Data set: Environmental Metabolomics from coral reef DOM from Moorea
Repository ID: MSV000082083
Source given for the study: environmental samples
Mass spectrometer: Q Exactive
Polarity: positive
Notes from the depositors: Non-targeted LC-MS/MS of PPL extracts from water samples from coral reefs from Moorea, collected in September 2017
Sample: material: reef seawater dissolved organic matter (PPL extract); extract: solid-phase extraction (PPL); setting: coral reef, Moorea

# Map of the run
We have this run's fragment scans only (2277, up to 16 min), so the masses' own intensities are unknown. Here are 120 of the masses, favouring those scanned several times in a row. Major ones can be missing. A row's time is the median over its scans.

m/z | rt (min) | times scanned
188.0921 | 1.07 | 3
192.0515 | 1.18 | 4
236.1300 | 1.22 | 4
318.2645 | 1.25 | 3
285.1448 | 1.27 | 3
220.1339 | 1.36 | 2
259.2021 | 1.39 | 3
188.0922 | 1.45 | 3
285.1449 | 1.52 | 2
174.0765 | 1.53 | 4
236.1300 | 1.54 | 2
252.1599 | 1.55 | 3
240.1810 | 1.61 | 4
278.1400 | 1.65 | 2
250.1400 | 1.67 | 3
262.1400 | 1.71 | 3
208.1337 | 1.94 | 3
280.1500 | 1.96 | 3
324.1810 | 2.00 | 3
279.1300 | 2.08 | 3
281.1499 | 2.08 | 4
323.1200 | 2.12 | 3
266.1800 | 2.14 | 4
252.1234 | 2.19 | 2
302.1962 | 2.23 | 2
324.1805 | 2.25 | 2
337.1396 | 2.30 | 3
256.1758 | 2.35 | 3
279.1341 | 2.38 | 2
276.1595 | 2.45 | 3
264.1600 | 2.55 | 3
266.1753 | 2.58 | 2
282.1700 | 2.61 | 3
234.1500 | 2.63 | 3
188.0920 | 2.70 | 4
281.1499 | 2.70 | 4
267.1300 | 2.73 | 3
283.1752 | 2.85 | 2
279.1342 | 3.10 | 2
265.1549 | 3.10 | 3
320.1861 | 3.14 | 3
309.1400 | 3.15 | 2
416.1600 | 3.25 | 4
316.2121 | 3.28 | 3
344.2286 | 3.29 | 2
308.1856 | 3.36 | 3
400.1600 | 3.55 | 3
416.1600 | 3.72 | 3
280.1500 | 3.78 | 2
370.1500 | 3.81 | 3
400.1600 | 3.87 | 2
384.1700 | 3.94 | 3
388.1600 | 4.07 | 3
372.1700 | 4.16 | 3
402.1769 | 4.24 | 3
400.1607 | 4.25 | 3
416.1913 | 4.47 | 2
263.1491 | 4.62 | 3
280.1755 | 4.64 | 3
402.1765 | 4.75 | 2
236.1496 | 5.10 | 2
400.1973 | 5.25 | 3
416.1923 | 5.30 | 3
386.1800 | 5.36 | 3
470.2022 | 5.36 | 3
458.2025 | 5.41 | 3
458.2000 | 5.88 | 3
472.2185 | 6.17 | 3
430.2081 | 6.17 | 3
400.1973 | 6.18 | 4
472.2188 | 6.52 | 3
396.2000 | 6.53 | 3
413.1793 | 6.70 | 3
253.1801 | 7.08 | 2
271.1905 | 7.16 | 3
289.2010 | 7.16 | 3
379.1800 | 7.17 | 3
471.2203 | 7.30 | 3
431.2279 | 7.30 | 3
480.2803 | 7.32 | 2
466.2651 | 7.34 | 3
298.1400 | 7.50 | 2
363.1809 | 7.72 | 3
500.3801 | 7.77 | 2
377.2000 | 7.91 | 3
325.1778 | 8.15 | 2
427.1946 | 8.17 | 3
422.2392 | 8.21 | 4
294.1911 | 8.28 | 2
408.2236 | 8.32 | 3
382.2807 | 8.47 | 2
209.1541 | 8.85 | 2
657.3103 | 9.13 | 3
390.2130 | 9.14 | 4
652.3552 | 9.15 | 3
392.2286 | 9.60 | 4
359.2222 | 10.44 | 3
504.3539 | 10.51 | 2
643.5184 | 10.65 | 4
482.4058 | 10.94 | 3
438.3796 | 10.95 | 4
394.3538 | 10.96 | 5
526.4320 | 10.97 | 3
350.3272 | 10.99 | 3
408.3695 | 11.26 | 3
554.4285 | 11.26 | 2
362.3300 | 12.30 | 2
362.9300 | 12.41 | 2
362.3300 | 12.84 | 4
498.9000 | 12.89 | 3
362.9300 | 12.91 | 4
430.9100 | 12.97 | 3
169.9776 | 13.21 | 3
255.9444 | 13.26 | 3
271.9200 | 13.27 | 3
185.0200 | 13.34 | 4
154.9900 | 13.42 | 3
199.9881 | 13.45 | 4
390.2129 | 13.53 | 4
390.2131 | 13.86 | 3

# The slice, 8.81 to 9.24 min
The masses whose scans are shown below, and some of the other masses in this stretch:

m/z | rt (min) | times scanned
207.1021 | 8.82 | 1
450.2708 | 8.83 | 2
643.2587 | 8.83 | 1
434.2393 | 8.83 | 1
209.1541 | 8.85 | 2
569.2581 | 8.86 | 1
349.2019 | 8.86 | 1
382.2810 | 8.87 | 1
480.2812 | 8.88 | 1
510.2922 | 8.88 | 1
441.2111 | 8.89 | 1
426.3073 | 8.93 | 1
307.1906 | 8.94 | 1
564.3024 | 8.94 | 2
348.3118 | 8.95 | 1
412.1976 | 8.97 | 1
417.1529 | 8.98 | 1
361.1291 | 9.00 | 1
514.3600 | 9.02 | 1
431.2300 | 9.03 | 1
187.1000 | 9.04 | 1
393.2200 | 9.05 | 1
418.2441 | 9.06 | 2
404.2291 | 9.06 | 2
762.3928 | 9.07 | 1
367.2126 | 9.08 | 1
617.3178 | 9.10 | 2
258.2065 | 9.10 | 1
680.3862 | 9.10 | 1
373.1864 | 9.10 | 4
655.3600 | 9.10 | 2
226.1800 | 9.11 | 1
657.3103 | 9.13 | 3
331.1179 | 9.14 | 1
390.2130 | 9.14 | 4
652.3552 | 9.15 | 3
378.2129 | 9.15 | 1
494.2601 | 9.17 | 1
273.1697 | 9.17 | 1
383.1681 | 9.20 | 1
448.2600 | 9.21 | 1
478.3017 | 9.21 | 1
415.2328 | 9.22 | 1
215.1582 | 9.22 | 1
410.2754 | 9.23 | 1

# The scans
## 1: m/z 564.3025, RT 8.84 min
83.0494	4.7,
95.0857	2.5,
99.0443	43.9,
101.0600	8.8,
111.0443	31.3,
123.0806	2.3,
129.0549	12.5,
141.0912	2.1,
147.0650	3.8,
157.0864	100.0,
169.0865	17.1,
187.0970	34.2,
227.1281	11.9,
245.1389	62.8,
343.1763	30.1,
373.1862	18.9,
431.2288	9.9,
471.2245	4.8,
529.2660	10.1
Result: Assigned ions: 343.1763 C17H27O7+, 245.1389 C12H21O5+, 187.0970 C9H15O4+, 157.0864 C8H13O3+, 111.0443 C6H7O2+, 99.0443 C5H7O2+. Likely formula C26H42O12 ([M+NH4]+, ion C26H46NO12+). Estimated probability 0.99.

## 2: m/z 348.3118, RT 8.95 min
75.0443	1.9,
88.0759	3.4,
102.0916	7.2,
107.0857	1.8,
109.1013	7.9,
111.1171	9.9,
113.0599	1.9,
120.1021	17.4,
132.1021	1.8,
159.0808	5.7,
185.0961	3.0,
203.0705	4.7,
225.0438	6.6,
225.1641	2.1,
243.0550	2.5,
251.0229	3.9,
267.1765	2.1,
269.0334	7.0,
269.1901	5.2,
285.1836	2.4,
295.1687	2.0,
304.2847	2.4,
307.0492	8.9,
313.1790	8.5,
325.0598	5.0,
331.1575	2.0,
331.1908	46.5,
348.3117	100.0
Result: Likely formula C19H42NO4 ([M]+, ion C19H42NO4+).

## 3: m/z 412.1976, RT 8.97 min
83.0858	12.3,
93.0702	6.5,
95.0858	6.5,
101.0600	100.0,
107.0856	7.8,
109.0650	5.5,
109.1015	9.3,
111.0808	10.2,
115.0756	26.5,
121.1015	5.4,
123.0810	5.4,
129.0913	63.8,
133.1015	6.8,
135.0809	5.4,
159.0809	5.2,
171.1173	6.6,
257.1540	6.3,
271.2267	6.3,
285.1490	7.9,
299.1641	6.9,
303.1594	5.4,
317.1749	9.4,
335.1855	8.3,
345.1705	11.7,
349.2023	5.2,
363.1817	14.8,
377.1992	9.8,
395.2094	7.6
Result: Tentative composition C20H30NO8+. Another ion of the same compound would help confirm this. Estimated probability 0.73.

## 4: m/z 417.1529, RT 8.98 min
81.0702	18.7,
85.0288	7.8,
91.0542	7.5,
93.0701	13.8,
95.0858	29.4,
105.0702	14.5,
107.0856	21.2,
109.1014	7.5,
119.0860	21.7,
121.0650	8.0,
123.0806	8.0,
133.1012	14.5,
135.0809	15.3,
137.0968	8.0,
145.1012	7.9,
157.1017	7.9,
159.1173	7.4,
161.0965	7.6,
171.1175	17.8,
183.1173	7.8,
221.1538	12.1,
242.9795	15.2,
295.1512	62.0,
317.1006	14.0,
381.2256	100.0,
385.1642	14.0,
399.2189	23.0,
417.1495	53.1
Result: Tentative composition C20H26NaO8+.

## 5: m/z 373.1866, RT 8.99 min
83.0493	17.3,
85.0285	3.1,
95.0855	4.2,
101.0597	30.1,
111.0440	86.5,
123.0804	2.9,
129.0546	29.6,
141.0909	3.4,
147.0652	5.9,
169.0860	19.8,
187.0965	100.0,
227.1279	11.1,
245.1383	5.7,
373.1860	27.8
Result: Assigned ions: 187.0965 C9H15O4+, 111.0440 C6H7O2+. Composition C18H29O8+; not identified further. Estimated probability 0.96.

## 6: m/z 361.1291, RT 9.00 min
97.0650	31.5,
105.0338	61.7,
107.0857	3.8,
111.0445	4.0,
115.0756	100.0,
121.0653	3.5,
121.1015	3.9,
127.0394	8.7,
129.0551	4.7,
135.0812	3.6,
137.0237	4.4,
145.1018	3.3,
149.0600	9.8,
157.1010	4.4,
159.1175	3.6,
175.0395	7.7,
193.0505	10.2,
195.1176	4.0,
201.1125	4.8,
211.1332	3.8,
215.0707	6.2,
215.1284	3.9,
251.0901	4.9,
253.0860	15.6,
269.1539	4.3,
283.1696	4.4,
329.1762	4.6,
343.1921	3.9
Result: Composition C19H21O7+; not identified further. Estimated probability 1.00.

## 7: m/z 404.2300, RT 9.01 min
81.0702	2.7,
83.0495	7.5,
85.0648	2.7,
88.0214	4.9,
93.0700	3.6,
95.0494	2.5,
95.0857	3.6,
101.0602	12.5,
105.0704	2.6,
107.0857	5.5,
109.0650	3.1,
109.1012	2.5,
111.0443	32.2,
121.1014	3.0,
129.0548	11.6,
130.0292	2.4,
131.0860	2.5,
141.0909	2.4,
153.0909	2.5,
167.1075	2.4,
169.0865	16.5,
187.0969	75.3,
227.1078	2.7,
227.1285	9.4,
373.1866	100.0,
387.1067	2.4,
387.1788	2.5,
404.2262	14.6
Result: Tentative composition C19H34NO8+. Estimated probability 0.75.

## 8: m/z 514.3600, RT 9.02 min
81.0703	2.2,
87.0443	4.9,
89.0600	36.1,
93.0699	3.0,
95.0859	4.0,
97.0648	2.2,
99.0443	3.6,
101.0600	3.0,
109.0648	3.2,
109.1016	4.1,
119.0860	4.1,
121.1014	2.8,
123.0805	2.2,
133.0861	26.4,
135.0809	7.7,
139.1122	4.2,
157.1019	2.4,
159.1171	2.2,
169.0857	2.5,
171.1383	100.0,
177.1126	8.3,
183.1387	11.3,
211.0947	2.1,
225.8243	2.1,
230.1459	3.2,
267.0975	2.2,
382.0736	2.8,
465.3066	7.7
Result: Peaks explained: 183.1387 C11H19O2+, 177.1126 C8H17O4+, 171.1383 C10H19O2+, 135.0809 C9H11O+, 133.0861 C6H13O3+, 89.0600 C4H9O2+. Likely formula C24H48O10 ([M+NH4]+, ion C24H52NO10+). Estimated probability 0.99. Likely class: Fatty Acyls.

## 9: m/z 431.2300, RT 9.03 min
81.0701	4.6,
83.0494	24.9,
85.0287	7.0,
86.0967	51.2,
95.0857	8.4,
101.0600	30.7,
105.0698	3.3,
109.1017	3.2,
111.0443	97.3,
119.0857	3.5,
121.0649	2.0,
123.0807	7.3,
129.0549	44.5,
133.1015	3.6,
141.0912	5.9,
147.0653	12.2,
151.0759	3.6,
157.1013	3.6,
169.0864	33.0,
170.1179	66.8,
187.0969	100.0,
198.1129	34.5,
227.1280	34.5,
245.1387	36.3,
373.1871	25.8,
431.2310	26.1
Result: By mass alone: 170.1179 C9H16NO2+, 129.0549 C6H9O3+, 111.0443 C6H7O2+, 101.0600 C5H9O2+, 86.0967 C5H12N+. Formula candidates: C22H31N4O5+, score 0.41.

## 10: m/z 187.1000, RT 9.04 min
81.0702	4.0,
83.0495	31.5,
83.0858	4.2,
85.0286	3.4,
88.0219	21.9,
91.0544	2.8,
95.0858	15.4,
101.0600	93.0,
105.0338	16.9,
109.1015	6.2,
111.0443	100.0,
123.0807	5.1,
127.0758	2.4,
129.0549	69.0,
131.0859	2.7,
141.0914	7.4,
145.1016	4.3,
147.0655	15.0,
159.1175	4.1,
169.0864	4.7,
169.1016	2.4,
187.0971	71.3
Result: By mass alone: 109.1015 C8H13+, 95.0858 C7H11+.

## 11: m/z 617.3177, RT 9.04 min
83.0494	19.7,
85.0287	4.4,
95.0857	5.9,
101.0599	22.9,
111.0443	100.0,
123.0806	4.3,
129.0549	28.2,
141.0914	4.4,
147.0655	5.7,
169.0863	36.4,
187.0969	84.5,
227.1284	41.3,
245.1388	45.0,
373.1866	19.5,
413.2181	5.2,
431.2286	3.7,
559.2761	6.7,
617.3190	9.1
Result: Composition C30H49O13+; not identified further. Estimated probability 0.97.

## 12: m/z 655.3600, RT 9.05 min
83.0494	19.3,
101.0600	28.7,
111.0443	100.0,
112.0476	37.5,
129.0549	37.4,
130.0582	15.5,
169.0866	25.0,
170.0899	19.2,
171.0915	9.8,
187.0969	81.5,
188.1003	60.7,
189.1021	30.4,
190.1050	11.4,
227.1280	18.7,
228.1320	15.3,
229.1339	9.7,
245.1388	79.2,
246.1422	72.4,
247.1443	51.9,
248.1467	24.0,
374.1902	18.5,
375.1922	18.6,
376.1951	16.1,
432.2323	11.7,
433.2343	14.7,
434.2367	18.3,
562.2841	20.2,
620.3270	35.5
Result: By mass alone: 169.0866 C9H13O3+, 129.0549 C6H9O3+, 111.0443 C6H7O2+, 101.0600 C5H9O2+, 83.0494 C5H7O+.

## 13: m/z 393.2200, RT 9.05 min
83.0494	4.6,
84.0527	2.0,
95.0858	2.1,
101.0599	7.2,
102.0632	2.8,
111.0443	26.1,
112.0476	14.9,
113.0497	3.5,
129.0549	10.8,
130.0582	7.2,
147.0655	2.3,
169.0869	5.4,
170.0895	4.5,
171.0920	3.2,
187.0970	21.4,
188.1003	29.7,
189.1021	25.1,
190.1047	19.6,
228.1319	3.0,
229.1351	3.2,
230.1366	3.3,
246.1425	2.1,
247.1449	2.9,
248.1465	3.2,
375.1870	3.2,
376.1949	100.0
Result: By mass alone: 169.0869 C9H13O3+, 129.0549 C6H9O3+, 111.0443 C6H7O2+, 101.0599 C5H9O2+.

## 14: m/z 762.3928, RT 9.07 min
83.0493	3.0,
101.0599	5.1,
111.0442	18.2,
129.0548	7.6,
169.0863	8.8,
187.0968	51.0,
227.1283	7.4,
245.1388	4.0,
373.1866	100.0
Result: Composition C36H60NO16+; not identified further. Estimated probability 0.97.

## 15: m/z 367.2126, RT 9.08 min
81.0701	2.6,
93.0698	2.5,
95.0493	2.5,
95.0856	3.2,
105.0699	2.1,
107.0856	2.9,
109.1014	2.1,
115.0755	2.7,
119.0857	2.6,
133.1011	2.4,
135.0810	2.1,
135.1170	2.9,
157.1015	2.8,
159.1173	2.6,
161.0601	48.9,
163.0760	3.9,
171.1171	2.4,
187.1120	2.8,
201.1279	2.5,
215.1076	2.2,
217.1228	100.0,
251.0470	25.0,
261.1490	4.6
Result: Assigned product ions: 261.1490 C16H21O3+, 217.1228 C14H17O2+, 161.0601 C10H9O2+. Likely formula C20H30O6 ([M+H]+, ion C20H31O6+). Estimated probability 0.73.

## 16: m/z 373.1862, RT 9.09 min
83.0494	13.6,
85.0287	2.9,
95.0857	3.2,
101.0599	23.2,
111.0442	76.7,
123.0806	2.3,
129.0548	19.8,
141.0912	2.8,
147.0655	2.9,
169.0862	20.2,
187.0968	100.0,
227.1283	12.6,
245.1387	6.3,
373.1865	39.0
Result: Composition C18H29O8+; not identified further. Estimated probability 0.96.

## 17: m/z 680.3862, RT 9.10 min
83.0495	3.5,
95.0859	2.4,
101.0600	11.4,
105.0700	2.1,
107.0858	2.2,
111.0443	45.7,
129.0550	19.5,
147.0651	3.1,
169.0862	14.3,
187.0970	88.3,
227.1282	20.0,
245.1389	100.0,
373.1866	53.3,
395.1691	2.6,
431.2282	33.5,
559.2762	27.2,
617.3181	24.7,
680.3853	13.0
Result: By mass alone: 129.0550 C6H9O3+, 111.0443 C6H7O2+, 101.0600 C5H9O2+. Formula candidates: C32H58NO14+, score 0.79. The first would be C32H54O14 as [M+NH4]+.

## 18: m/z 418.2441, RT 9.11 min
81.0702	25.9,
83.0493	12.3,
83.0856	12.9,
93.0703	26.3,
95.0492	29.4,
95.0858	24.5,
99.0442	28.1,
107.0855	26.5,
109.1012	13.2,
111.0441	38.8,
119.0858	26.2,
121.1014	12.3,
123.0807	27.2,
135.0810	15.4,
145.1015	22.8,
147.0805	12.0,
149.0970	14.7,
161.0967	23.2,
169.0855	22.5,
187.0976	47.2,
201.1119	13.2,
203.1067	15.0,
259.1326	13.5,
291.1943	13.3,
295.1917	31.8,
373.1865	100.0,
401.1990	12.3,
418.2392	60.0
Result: Losses from the precursor: C2H7N to 373.1865. Formula candidates: C20H36NO8+, score 0.80. If C20H36NO8+: fragment formulas: 373.1865 C18H29O8+, 295.1917 C17H27O4+, 187.0976 C9H15O4+, 111.0441 C6H7O2+, 99.0442 C5H7O2+, 95.0492 C6H7O+.

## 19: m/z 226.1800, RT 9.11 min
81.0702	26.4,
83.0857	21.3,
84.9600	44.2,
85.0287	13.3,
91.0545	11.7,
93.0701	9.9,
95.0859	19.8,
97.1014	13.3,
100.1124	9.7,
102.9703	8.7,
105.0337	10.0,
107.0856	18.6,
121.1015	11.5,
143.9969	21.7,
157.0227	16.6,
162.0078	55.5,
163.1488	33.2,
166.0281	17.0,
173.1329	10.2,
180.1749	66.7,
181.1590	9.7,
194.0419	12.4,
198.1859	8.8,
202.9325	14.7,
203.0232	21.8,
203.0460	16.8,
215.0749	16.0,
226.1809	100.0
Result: Losses from the precursor: CO to 198.1859, CH3NO to 181.1590, CH2O2 to 180.1749. Tentative composition C13H24NO2+. Estimated probability 0.80.

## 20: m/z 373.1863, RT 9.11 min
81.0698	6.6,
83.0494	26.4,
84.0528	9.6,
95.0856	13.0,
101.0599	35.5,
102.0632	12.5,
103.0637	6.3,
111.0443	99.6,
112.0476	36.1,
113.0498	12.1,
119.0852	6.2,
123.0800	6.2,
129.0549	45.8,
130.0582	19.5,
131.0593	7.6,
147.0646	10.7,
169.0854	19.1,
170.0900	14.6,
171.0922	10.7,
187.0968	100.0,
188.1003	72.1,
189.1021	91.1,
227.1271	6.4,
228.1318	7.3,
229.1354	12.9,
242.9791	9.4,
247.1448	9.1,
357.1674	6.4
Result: Tentative composition C18H29O8+. Estimated probability 0.80.

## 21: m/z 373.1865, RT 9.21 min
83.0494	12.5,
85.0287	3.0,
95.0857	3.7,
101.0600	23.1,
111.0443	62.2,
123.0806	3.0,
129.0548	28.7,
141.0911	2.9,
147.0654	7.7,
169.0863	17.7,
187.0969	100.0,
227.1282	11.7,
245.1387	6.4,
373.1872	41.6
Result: Fragment formulas: 187.0969 C9H15O4+, 129.0548 C6H9O3+, 111.0443 C6H7O2+, 101.0600 C5H9O2+. Composition C18H29O8+; not identified further. Estimated probability 0.96.

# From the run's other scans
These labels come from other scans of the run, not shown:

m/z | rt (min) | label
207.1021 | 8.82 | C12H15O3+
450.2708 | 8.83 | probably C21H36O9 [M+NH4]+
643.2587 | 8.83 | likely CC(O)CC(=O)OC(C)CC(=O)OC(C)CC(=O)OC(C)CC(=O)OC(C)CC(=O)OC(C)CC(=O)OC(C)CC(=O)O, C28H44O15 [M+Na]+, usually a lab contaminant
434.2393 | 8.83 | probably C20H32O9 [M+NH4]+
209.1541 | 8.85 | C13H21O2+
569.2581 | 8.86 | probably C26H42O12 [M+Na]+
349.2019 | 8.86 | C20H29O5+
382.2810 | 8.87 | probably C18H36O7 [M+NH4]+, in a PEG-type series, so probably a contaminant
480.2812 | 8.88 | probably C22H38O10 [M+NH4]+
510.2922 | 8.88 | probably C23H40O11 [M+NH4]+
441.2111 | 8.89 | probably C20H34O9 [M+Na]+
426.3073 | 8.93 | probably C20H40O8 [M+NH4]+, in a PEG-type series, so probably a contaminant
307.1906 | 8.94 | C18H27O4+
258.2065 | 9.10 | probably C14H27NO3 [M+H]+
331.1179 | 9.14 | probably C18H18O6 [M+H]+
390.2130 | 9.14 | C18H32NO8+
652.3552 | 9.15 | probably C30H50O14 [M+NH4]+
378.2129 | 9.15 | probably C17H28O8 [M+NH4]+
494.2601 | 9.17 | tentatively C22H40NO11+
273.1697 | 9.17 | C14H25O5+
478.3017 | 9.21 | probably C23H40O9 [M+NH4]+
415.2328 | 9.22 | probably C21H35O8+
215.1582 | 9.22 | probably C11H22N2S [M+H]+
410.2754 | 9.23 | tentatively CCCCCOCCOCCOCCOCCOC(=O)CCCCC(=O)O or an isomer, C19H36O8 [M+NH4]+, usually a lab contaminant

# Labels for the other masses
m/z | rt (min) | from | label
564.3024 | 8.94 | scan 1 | probably C26H42O12 [M+NH4]+
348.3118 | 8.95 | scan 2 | probably C19H42NO4 [M]+
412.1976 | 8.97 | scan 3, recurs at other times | tentatively C20H30NO8+ (perhaps background, or a peak's tail)
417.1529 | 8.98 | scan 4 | tentatively C20H26NaO8+
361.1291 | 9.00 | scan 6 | C19H21O7+
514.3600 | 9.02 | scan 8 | probably C24H48O10 [M+NH4]+, in a PEG-type series, so probably a contaminant
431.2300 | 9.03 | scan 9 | no label
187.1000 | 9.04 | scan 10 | no label
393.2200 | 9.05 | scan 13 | no label
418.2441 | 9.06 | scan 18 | no label
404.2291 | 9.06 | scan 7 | tentatively C19H34NO8+
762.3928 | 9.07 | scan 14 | C36H60NO16+
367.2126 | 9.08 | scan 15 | probably C20H30O6 [M+H]+
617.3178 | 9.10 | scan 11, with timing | probably [M+H-H2O]+ of the molecule that gives 652.3552 (C30H50O14)
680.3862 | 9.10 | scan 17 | no label
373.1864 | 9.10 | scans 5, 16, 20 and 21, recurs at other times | C18H29O8+ (perhaps background, or a peak's tail)
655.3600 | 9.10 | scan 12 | no label
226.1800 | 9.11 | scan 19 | tentatively C13H24NO2+
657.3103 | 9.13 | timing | probably [M+Na]+ of the molecule that gives 652.3552 (C30H50O14)
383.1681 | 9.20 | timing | probably [M+Na]+ of the molecule that gives 378.2129 (C17H28O8)
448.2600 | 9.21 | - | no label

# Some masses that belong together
- At 9.15 min, 3 masses probably come from one molecule, C30H50O14: 652.3552 [M+NH4]+, 657.3103 [M+Na]+ and 617.3178 [M+H-H2O]+.
- At 9.15 min, 2 masses probably come from one molecule, C17H28O8: 378.2129 [M+NH4]+ and 383.1681 [M+Na]+.